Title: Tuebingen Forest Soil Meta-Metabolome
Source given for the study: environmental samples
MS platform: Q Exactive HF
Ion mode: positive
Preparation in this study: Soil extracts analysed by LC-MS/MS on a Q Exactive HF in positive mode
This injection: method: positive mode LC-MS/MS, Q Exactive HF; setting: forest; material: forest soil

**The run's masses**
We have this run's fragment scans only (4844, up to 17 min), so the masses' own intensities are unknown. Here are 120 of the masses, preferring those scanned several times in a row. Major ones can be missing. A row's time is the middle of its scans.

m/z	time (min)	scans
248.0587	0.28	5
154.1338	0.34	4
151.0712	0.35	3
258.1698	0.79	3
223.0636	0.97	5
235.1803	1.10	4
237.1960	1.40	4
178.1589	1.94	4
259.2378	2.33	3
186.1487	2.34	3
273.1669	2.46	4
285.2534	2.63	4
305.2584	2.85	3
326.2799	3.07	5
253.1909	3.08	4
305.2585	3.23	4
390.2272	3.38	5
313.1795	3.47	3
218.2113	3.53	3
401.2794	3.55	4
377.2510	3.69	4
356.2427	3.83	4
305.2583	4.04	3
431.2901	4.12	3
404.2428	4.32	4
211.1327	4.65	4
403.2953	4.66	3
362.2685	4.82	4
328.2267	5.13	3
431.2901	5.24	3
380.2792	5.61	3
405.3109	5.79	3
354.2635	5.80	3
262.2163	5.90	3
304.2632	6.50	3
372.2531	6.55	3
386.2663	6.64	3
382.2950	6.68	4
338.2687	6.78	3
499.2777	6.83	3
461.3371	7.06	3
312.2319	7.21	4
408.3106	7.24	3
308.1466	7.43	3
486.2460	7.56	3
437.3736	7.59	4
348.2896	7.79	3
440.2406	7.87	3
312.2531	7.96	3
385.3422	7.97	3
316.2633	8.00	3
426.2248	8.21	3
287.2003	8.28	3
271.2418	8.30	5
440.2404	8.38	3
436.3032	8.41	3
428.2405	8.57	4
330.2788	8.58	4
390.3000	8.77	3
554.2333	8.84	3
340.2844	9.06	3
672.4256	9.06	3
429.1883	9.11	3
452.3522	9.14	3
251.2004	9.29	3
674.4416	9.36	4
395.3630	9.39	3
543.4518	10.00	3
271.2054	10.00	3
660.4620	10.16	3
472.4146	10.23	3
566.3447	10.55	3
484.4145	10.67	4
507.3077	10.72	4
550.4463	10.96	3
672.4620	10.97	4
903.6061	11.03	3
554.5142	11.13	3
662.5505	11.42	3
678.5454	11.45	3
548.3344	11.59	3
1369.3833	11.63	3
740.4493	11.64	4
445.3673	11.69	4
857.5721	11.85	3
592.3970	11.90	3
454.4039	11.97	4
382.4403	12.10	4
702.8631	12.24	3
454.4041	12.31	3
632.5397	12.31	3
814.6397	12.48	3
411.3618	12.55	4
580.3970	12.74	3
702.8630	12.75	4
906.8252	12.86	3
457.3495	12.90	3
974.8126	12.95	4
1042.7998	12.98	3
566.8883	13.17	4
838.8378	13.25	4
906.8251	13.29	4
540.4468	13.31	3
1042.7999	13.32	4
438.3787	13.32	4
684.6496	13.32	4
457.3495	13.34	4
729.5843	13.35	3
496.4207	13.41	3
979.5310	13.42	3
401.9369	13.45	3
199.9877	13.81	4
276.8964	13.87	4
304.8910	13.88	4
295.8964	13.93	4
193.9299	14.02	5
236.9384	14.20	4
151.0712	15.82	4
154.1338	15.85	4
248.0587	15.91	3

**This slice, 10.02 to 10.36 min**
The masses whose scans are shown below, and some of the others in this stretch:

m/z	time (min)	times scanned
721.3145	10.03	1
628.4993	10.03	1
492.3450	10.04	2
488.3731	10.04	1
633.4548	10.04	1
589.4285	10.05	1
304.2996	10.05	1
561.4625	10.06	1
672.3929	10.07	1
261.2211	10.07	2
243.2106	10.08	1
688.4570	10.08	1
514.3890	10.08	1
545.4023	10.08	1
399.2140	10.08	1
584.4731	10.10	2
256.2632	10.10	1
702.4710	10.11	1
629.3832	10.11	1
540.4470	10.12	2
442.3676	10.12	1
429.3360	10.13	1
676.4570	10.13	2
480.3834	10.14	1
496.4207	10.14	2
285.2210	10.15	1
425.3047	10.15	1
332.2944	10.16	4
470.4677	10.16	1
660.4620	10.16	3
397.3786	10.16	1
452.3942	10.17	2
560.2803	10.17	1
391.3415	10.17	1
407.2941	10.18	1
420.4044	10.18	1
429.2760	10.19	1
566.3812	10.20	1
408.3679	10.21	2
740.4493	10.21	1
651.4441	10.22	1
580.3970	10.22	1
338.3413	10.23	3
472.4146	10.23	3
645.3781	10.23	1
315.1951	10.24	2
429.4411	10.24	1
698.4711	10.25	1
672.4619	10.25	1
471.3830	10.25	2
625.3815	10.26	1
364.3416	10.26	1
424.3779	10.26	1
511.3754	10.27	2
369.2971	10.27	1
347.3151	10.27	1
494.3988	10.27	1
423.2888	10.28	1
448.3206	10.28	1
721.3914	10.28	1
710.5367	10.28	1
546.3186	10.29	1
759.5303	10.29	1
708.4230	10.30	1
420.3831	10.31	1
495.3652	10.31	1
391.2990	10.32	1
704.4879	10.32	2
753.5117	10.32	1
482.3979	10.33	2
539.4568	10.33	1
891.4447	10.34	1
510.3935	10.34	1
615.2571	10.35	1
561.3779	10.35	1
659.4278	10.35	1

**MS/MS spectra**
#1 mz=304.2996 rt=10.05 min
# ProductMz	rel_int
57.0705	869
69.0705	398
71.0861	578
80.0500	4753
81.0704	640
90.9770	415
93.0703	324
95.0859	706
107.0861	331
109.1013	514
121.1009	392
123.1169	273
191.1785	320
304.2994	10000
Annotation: The ion is C21H38N+.
Peak assignments: 57.0705 C4H9+ | 69.0705 C5H9+ | 71.0861 C5H11+ | 80.0500 C5H6N+ | 81.0704 C6H9+ | 93.0703 C7H9+ | 95.0859 C7H11+ | 107.0861 C8H11+ | 109.1013 C8H13+ | 191.1785 C14H23+ | 304.2994 C21H38N+ precursor

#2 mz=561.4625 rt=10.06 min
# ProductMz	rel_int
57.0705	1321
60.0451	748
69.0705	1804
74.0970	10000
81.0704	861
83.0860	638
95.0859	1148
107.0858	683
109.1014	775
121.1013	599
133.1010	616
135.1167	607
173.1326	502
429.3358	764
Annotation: Ion formula probably C34H61N2O4+.
Peak assignments: 57.0705 C4H9+ | 60.0451 C2H6NO+ | 69.0705 C5H9+ | 74.0970 C4H12N+ | 81.0704 C6H9+ | 83.0860 C6H11+ | 95.0859 C7H11+ | 107.0858 C8H11+ | 109.1014 C8H13+ | 429.3358 C28H45O3+

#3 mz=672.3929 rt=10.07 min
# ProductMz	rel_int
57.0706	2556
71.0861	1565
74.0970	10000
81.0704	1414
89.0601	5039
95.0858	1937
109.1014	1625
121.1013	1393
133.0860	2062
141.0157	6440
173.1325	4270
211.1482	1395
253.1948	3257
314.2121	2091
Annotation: Small ions: 109.1014 C8H13+, 95.0858 C7H11+, 89.0601 C4H9O2+, 81.0704 C6H9+. No confident formula. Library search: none.

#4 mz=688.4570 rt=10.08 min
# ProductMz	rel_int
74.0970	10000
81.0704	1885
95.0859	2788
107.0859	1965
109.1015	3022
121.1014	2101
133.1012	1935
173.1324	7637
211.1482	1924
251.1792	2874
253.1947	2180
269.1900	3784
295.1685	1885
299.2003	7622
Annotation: Small ions: 109.1015 C8H13+, 107.0859 C8H11+, 95.0859 C7H11+. No confident formula. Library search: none.

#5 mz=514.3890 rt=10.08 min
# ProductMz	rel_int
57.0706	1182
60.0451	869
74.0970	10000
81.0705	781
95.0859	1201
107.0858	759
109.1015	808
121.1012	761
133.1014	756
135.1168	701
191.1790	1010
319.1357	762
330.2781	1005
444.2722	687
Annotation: The ion is C32H52NO4+.
Peak assignments: 57.0706 C4H9+ | 81.0705 C6H9+ | 95.0859 C7H11+ | 107.0858 C8H11+ | 109.1015 C8H13+ | 191.1790 C14H23+

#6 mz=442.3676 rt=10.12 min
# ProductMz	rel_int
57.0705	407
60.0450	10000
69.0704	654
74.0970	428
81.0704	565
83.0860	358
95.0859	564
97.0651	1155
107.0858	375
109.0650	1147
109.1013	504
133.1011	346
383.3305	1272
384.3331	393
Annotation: Ion C29H48NO2+, likely [M+H]+ of C29H47NO2; structure open. Class: Steroids and steroid derivatives.
Peak assignments: 57.0705 C4H9+ | 60.0450 C2H6NO+ | 69.0704 C5H9+ | 74.0970 C4H12N+ | 81.0704 C6H9+ | 95.0859 C7H11+ | 97.0651 C6H9O+ | 109.0650 C7H9O+ | 109.1013 C8H13+ | 383.3305 C27H43O+ loss of C2H5NO

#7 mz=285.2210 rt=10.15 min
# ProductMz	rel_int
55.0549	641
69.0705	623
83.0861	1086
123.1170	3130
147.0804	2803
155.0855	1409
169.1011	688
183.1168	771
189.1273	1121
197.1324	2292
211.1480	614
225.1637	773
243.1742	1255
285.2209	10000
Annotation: Ion C20H29O+, likely [M+H]+ of C20H28O; structure open. Class: Prenol lipids.
Peak assignments: 55.0549 C4H7+ | 69.0705 C5H9+ | 83.0861 C6H11+ | 147.0804 C10H11O+ | 155.0855 C12H11+ | 169.1011 C13H13+ | 183.1168 C14H15+ | 189.1273 C13H17O+ loss of C7H12 | 197.1324 C15H17+ loss of C5H12O | 211.1480 C16H19+ loss of C4H10O | 225.1637 C17H21+ loss of C3H8O | 243.1742 C17H23O+ loss of C3H6 | 285.2209 C20H29O+ precursor
Possible structures for C20H28O [M+H]+ (probability): 7-Dehydroabietanone, CC(C)c1ccc2c(c1)C(=O)CC1C(C)(C)CCCC21C, p=49% | other, p=51%

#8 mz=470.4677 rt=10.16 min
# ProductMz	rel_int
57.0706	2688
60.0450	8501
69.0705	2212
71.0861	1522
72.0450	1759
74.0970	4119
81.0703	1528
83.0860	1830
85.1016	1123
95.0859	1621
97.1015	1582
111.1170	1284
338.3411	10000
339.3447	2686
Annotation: Small ions: 111.1170 C8H15+, 97.1015 C7H13+, 95.0859 C7H11+, 85.1016 C6H13+, 83.0860 C6H11+, 81.0703 C6H9+. No confident formula. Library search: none.

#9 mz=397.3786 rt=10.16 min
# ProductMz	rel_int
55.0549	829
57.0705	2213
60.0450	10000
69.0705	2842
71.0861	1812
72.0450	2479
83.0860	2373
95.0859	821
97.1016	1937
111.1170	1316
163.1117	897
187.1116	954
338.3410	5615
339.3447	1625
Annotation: Small ions: 163.1117 C11H15O+, 111.1170 C8H15+, 97.1016 C7H13+, 95.0859 C7H11+, 83.0860 C6H11+. No confident formula. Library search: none.

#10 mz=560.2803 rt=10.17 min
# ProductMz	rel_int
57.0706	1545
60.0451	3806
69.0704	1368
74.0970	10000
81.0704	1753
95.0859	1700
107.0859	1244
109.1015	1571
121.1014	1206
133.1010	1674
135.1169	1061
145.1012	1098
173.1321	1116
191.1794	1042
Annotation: Small ions: 109.1015 C8H13+, 107.0859 C8H11+, 95.0859 C7H11+, 81.0704 C6H9+. No confident formula. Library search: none.

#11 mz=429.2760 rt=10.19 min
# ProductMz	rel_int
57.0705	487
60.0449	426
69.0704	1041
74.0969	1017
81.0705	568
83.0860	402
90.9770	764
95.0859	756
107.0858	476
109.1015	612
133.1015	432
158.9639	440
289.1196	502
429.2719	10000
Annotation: Small ions: 109.1015 C8H13+, 107.0858 C8H11+, 95.0859 C7H11+, 83.0860 C6H11+, 74.0969 C4H12N+. No confident formula. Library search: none.

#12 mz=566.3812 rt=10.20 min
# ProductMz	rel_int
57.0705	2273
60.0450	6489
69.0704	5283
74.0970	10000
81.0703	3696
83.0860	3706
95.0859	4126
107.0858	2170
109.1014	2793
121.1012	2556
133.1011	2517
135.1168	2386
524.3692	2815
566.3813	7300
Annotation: Ion formula probably C33H53NNaO5+. This ion alone may not settle the call.
Peak assignments: 57.0705 C4H9+ | 60.0450 C2H6NO+ | 69.0704 C5H9+ | 74.0970 C4H12N+ | 81.0703 C6H9+ | 83.0860 C6H11+ | 95.0859 C7H11+ | 107.0858 C8H11+ | 109.1014 C8H13+ | 566.3813 C33H53NNaO5+ precursor

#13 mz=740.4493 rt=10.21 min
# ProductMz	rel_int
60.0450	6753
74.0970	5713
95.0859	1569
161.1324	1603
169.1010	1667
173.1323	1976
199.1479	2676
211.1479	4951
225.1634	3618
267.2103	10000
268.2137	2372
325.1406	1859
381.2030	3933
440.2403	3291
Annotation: Small ions: 169.1010 C13H13+, 161.1324 C12H17+, 95.0859 C7H11+. No confident formula. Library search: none.

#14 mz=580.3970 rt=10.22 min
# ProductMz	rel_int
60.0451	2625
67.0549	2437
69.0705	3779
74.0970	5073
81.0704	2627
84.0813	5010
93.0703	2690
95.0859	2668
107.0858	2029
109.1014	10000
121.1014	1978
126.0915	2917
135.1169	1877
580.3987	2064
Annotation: Ion formula probably C34H55NNaO5+. This ion alone may not settle the call.
Peak assignments: 60.0451 C2H6NO+ | 67.0549 C5H7+ | 69.0705 C5H9+ | 74.0970 C4H12N+ | 81.0704 C6H9+ | 84.0813 C5H10N+ | 93.0703 C7H9+ | 95.0859 C7H11+ | 107.0858 C8H11+ | 109.1014 C8H13+ | 126.0915 C7H12NO+ | 580.3987 C34H55NNaO5+ precursor

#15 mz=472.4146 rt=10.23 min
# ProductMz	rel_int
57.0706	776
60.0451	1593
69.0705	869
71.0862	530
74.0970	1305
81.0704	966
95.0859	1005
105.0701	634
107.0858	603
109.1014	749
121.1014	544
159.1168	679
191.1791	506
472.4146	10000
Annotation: The ion is C31H54NO2+.
Peak assignments: 57.0706 C4H9+ | 60.0451 C2H6NO+ | 69.0705 C5H9+ | 71.0862 C5H11+ | 74.0970 C4H12N+ | 81.0704 C6H9+ | 95.0859 C7H11+ | 105.0701 C8H9+ | 107.0858 C8H11+ | 109.1014 C8H13+ | 191.1791 C14H23+ | 472.4146 C31H54NO2+ precursor

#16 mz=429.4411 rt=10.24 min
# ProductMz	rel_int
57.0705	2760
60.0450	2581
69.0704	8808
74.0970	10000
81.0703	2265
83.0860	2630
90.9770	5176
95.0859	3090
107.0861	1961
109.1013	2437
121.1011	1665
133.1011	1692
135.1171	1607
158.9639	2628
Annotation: Small ions: 109.1013 C8H13+, 95.0859 C7H11+, 83.0860 C6H11+, 81.0703 C6H9+. No confident formula. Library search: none.

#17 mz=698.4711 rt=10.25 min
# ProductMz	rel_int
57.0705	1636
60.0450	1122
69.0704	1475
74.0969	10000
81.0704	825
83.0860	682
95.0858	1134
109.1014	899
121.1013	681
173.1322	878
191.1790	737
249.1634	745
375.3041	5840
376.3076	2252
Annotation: Small ions: 109.1014 C8H13+, 95.0858 C7H11+, 83.0860 C6H11+, 81.0704 C6H9+, 74.0969 C4H12N+. No confident formula. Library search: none.

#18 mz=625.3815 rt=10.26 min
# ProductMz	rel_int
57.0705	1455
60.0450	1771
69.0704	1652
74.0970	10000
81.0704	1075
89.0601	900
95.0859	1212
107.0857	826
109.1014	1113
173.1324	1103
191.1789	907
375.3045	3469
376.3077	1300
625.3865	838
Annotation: Small ions: 109.1014 C8H13+, 107.0857 C8H11+, 95.0859 C7H11+, 89.0601 C4H9O2+, 81.0704 C6H9+. No confident formula. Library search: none.

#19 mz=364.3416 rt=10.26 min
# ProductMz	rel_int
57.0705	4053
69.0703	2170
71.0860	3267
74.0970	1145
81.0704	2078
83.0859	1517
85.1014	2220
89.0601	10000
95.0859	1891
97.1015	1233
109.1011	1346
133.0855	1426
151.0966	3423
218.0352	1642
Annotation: Tentatively 2-[2-(2-tetradecoxyethoxy)ethoxy]ethanol, CCCCCCCCCCCCCCOCCOCCOCCO or a related isomer (C20H42O4, [M+NH4]+). Class: Organooxygen compounds.
Peak assignments: 57.0705 C4H9+ | 69.0703 C5H9+ | 71.0860 C5H11+ | 81.0704 C6H9+ | 83.0859 C6H11+ | 85.1014 C6H13+ | 95.0859 C7H11+ | 97.1015 C7H13+ | 109.1011 C8H13+ | 151.0966 C6H15O4+

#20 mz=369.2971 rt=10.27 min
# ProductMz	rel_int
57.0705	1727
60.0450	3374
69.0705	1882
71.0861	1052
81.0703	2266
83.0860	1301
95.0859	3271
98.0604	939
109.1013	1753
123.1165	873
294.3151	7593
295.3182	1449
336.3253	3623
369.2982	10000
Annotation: Appears at about the same time as scan 19, and the two masses fit one molecule, C20H42O4, as [M+NH4]+ there and [M+Na]+ here. The ion is then C20H42NaO4+.

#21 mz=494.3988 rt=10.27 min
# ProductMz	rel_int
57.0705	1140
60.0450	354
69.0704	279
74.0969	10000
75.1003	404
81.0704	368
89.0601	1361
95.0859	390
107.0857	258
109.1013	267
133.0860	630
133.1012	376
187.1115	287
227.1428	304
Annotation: Ion formula probably C33H52NO2+.
Peak assignments: 57.0705 C4H9+ | 74.0969 C4H12N+

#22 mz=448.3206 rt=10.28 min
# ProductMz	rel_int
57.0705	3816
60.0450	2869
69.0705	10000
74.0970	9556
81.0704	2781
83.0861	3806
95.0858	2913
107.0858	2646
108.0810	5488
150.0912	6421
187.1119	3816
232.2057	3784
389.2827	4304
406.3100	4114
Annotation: Ion formula probably C30H42NO2+. This ion alone may not settle the call.
Peak assignments: 57.0705 C4H9+ | 60.0450 C2H6NO+ | 69.0705 C5H9+ | 74.0970 C4H12N+ | 81.0704 C6H9+ | 83.0861 C6H11+ | 95.0858 C7H11+ | 107.0858 C8H11+ | 108.0810 C7H10N+ | 150.0912 C9H12NO+ | 187.1119 C13H15O+ | 232.2057 C16H26N+ | 406.3100 C28H40NO+ loss of C2H2O

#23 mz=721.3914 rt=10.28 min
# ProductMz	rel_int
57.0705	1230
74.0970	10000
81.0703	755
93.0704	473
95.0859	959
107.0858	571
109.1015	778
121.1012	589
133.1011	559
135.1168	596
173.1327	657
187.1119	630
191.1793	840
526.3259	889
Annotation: Small ions: 109.1015 C8H13+, 107.0858 C8H11+, 95.0859 C7H11+, 81.0703 C6H9+. No confident formula. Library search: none.

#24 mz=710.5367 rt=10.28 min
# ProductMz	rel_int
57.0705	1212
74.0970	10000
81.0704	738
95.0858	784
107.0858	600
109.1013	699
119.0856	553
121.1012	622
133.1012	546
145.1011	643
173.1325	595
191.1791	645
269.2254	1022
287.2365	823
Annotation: Ion formula probably C44H72NO6+.
Peak assignments: 57.0705 C4H9+ | 81.0704 C6H9+ | 95.0858 C7H11+ | 107.0858 C8H11+ | 109.1013 C8H13+ | 119.0856 C9H11+ | 191.1791 C14H23+ | 287.2365 C20H31O+

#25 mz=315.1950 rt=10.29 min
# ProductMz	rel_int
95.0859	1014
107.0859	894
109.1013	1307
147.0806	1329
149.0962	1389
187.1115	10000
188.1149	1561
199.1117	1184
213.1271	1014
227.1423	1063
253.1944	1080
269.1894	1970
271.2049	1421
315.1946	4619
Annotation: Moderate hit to 1,4a-dimethyl-9-oxo-7-propan-2-yl-3,4,10,10a-tetrahydro-2H-phenanthrene-1-carboxylic acid, CC(C)c1ccc2c(c1)C(=O)CC1C(C)(C(=O)O)CCCC21C; C20H26O3 as [M+H]+. The formula is firmer than the structure. Compound class: Prenol lipids.
Peak assignments: 107.0859 C8H11+ | 109.1013 C8H13+ | 147.0806 C10H11O+ | 149.0962 C10H13O+ | 187.1115 C13H15O+ | 199.1117 C14H15O+ | 213.1271 C15H17O+ | 227.1423 C16H19O+ loss of C4H8O2 | 269.1894 C19H25O+ loss of CH2O2 | 271.2049 C19H27O+ loss of CO2 | 315.1946 C20H27O3+ precursor

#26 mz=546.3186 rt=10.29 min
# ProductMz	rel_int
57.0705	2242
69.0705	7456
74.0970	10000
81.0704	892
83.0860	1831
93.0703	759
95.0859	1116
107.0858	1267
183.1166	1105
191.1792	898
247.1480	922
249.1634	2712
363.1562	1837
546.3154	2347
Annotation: Small ions: 107.0858 C8H11+, 95.0859 C7H11+, 93.0703 C7H9+, 83.0860 C6H11+, 81.0704 C6H9+. No confident formula. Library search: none.

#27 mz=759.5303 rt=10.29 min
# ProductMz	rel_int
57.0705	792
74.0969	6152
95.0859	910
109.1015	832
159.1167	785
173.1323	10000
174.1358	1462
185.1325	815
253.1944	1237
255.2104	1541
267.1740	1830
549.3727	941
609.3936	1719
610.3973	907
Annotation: Small ions: 109.1015 C8H13+, 95.0859 C7H11+. No confident formula. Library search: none.

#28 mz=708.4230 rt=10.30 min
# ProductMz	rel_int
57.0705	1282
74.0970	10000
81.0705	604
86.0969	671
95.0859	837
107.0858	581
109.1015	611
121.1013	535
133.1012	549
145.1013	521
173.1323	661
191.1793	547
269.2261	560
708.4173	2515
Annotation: Small ions: 109.1015 C8H13+, 107.0858 C8H11+, 95.0859 C7H11+, 86.0969 C5H12N+. No confident formula. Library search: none.

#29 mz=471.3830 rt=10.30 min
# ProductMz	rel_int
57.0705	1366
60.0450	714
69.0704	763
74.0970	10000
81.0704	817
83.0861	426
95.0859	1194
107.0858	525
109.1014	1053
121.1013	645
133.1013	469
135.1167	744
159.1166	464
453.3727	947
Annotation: Ion C31H51O3+, likely [M+H]+ of C31H50O3; structure open. Some main peaks are unassigned, so the spectrum may be mixed.

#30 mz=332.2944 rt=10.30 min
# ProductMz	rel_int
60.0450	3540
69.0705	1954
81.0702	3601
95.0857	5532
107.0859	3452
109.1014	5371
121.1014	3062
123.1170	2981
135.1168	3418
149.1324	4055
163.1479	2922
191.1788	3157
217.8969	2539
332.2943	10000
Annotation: The ion is C22H38NO+.
Peak assignments: 60.0450 C2H6NO+ | 69.0705 C5H9+ | 81.0702 C6H9+ | 95.0857 C7H11+ | 107.0859 C8H11+ | 109.1014 C8H13+ | 149.1324 C11H17+ | 163.1479 C12H19+ | 191.1788 C14H23+ | 332.2943 C22H38NO+ precursor

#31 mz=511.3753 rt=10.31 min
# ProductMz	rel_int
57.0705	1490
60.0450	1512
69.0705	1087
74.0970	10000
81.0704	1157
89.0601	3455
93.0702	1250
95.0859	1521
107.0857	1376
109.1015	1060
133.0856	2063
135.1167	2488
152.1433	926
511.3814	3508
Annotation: Ion C31H52NaO4+, likely [M+Na]+ of C31H52O4; structure open. This ion alone may not settle the call.
Peak assignments: 57.0705 C4H9+ | 69.0705 C5H9+ | 81.0704 C6H9+ | 93.0702 C7H9+ | 95.0859 C7H11+ | 107.0857 C8H11+ | 109.1015 C8H13+ | 511.3814 C31H52NaO4+ precursor

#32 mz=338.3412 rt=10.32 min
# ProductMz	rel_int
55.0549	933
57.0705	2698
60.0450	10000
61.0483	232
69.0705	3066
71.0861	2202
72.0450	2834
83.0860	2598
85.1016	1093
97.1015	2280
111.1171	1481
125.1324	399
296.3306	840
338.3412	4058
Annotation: Ion C22H44NO+, likely [M+H]+ of C22H43NO; structure open.
Peak assignments: 55.0549 C4H7+ | 57.0705 C4H9+ | 60.0450 C2H6NO+ | 69.0705 C5H9+ | 71.0861 C5H11+ | 72.0450 C3H6NO+ | 83.0860 C6H11+ | 85.1016 C6H13+ | 97.1015 C7H13+ | 111.1171 C8H15+ | 296.3306 C20H42N+ loss of C2H2O | 338.3412 C22H44NO+ precursor
Possible structures for C22H43NO [M+H]+ (probability): N-[(E,7R,11R)-3,7,11,15-tetramethylhexadec-2-enyl]acetamide, CC(=O)NCC=C(C)CCCC(C)CCCC(C)CCCC(C)C, p=28% | CCCCCCCCC=CCCCCCCCCCCNC(C)=O (in silico), p=8% | other, p=64%

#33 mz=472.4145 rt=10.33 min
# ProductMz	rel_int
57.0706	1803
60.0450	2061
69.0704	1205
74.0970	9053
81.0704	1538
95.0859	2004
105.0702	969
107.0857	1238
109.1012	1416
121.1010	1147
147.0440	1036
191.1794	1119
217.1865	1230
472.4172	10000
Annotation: The ion is C31H54NO2+.
Peak assignments: 57.0706 C4H9+ | 60.0450 C2H6NO+ | 69.0704 C5H9+ | 74.0970 C4H12N+ | 81.0704 C6H9+ | 95.0859 C7H11+ | 105.0702 C8H9+ | 107.0857 C8H11+ | 109.1012 C8H13+ | 147.0440 C9H7O2+ | 191.1794 C14H23+ | 472.4172 C31H54NO2+ precursor

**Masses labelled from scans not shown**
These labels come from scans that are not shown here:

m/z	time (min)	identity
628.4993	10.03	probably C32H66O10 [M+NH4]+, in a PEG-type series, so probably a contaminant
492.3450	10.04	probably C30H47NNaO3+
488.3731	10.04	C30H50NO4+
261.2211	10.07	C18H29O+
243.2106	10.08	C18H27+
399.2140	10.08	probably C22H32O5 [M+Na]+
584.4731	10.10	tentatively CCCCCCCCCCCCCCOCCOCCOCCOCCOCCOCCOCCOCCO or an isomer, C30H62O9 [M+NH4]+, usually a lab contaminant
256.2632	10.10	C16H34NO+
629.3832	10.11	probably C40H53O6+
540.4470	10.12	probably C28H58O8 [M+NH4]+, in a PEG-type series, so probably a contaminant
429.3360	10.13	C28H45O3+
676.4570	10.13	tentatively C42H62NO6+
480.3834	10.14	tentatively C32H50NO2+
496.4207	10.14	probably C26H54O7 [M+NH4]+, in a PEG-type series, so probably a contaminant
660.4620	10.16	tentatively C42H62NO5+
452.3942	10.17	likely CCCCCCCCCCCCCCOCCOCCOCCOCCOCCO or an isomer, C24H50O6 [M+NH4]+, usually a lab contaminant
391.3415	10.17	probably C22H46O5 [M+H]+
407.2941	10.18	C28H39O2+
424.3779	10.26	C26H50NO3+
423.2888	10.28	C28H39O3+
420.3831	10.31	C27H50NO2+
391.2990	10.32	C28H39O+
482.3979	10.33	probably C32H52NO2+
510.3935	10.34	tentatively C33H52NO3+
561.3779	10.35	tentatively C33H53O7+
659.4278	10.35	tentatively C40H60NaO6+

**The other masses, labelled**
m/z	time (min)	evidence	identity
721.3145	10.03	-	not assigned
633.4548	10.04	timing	probably [M+Na]+ of the molecule that gives 628.4993 (C32H66O10), in a PEG-type series, so probably a contaminant
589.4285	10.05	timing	probably [M+Na]+ of the molecule that gives 584.4731 (tentatively CCCCCCCCCCCCCCOCCOCCOCCOCCOCCOCCOCCOCCO or an isomer), usually a lab contaminant
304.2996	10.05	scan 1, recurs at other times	C21H38N+ (perhaps background, or a peak's tail)
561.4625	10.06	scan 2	tentatively C34H61N2O4+
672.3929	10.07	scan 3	not assigned
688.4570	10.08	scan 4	not assigned
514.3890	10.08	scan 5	C32H52NO4+
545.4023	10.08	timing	probably [M+Na]+ of the molecule that gives 540.4470 (C28H58O8), in a PEG-type series, so probably a contaminant
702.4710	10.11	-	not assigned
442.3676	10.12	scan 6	probably C29H47NO2 [M+H]+
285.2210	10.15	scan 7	probably C20H28O [M+H]+
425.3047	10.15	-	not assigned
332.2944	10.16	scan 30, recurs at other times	C22H38NO+ (perhaps background, or a peak's tail)
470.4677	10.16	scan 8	not assigned
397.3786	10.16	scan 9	not assigned
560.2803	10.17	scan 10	not assigned
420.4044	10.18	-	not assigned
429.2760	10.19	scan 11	not assigned
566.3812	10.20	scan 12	tentatively C33H53NNaO5+
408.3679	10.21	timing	probably [M+NH4]+ of the molecule that gives 391.3415 (C22H46O5)
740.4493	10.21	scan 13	not assigned
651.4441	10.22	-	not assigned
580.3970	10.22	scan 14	tentatively C34H55NNaO5+
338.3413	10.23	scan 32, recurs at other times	probably C22H43NO [M+H]+ (perhaps background, or a peak's tail)
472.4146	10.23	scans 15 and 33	C31H54NO2+
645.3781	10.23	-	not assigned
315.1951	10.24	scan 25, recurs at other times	tentatively 1,4a-dimethyl-9-oxo-7-propan-2-yl-3,4,10,10a-tetrahydro-2H-phenanthrene-1-carboxylic acid or an isomer, C20H26O3 [M+H]+ (perhaps background, or a peak's tail)
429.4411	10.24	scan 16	not assigned
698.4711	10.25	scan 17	not assigned
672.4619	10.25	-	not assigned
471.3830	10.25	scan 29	probably C31H50O3 [M+H]+ (the spectrum may be mixed)
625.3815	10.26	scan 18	not assigned
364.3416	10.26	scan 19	tentatively 2-[2-(2-tetradecoxyethoxy)ethoxy]ethanol or an isomer, C20H42O4 [M+NH4]+, usually a lab contaminant
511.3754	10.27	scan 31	probably C31H52O4 [M+Na]+
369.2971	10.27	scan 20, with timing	probably [M+Na]+ of the molecule that gives 364.3416 (tentatively 2-[2-(2-tetradecoxyethoxy)ethoxy]ethanol or an isomer), usually a lab contaminant
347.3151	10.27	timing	probably [M+H]+ of the molecule that gives 364.3416 (tentatively 2-[2-(2-tetradecoxyethoxy)ethoxy]ethanol or an isomer), usually a lab contaminant
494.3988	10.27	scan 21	tentatively C33H52NO2+
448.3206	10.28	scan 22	tentatively C30H42NO2+
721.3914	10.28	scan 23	not assigned
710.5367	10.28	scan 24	tentatively C44H72NO6+
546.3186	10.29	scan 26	not assigned
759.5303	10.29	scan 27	not assigned
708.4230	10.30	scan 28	not assigned
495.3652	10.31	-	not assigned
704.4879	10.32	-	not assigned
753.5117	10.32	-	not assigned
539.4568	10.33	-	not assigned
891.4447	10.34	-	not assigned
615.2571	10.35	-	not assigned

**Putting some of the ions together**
- At 10.03 min, 2 masses probably come from one molecule, C32H66O10, in a PEG-type series, so probably a contaminant: 628.4993 [M+NH4]+ and 633.4548 [M+Na]+.
- At 10.10 min, 2 masses probably come from one molecule, tentatively CCCCCCCCCCCCCCOCCOCCOCCOCCOCCOCCOCCOCCO or an isomer (C30H62O9), usually a lab contaminant: 584.4731 [M+NH4]+ and 589.4285 [M+Na]+.
- At 10.12 min, 2 masses probably come from one molecule, C28H58O8, in a PEG-type series, so probably a contaminant: 540.4470 [M+NH4]+ and 545.4023 [M+Na]+.
- At 10.17 min, 2 masses probably come from one molecule, C22H46O5: 391.3415 [M+H]+ and 408.3679 [M+NH4]+.
- At 10.26 min, 3 masses probably come from one molecule, tentatively 2-[2-(2-tetradecoxyethoxy)ethoxy]ethanol or an isomer (C20H42O4), usually a lab contaminant: 364.3416 [M+NH4]+, 347.3151 [M+H]+ and 369.2971 [M+Na]+.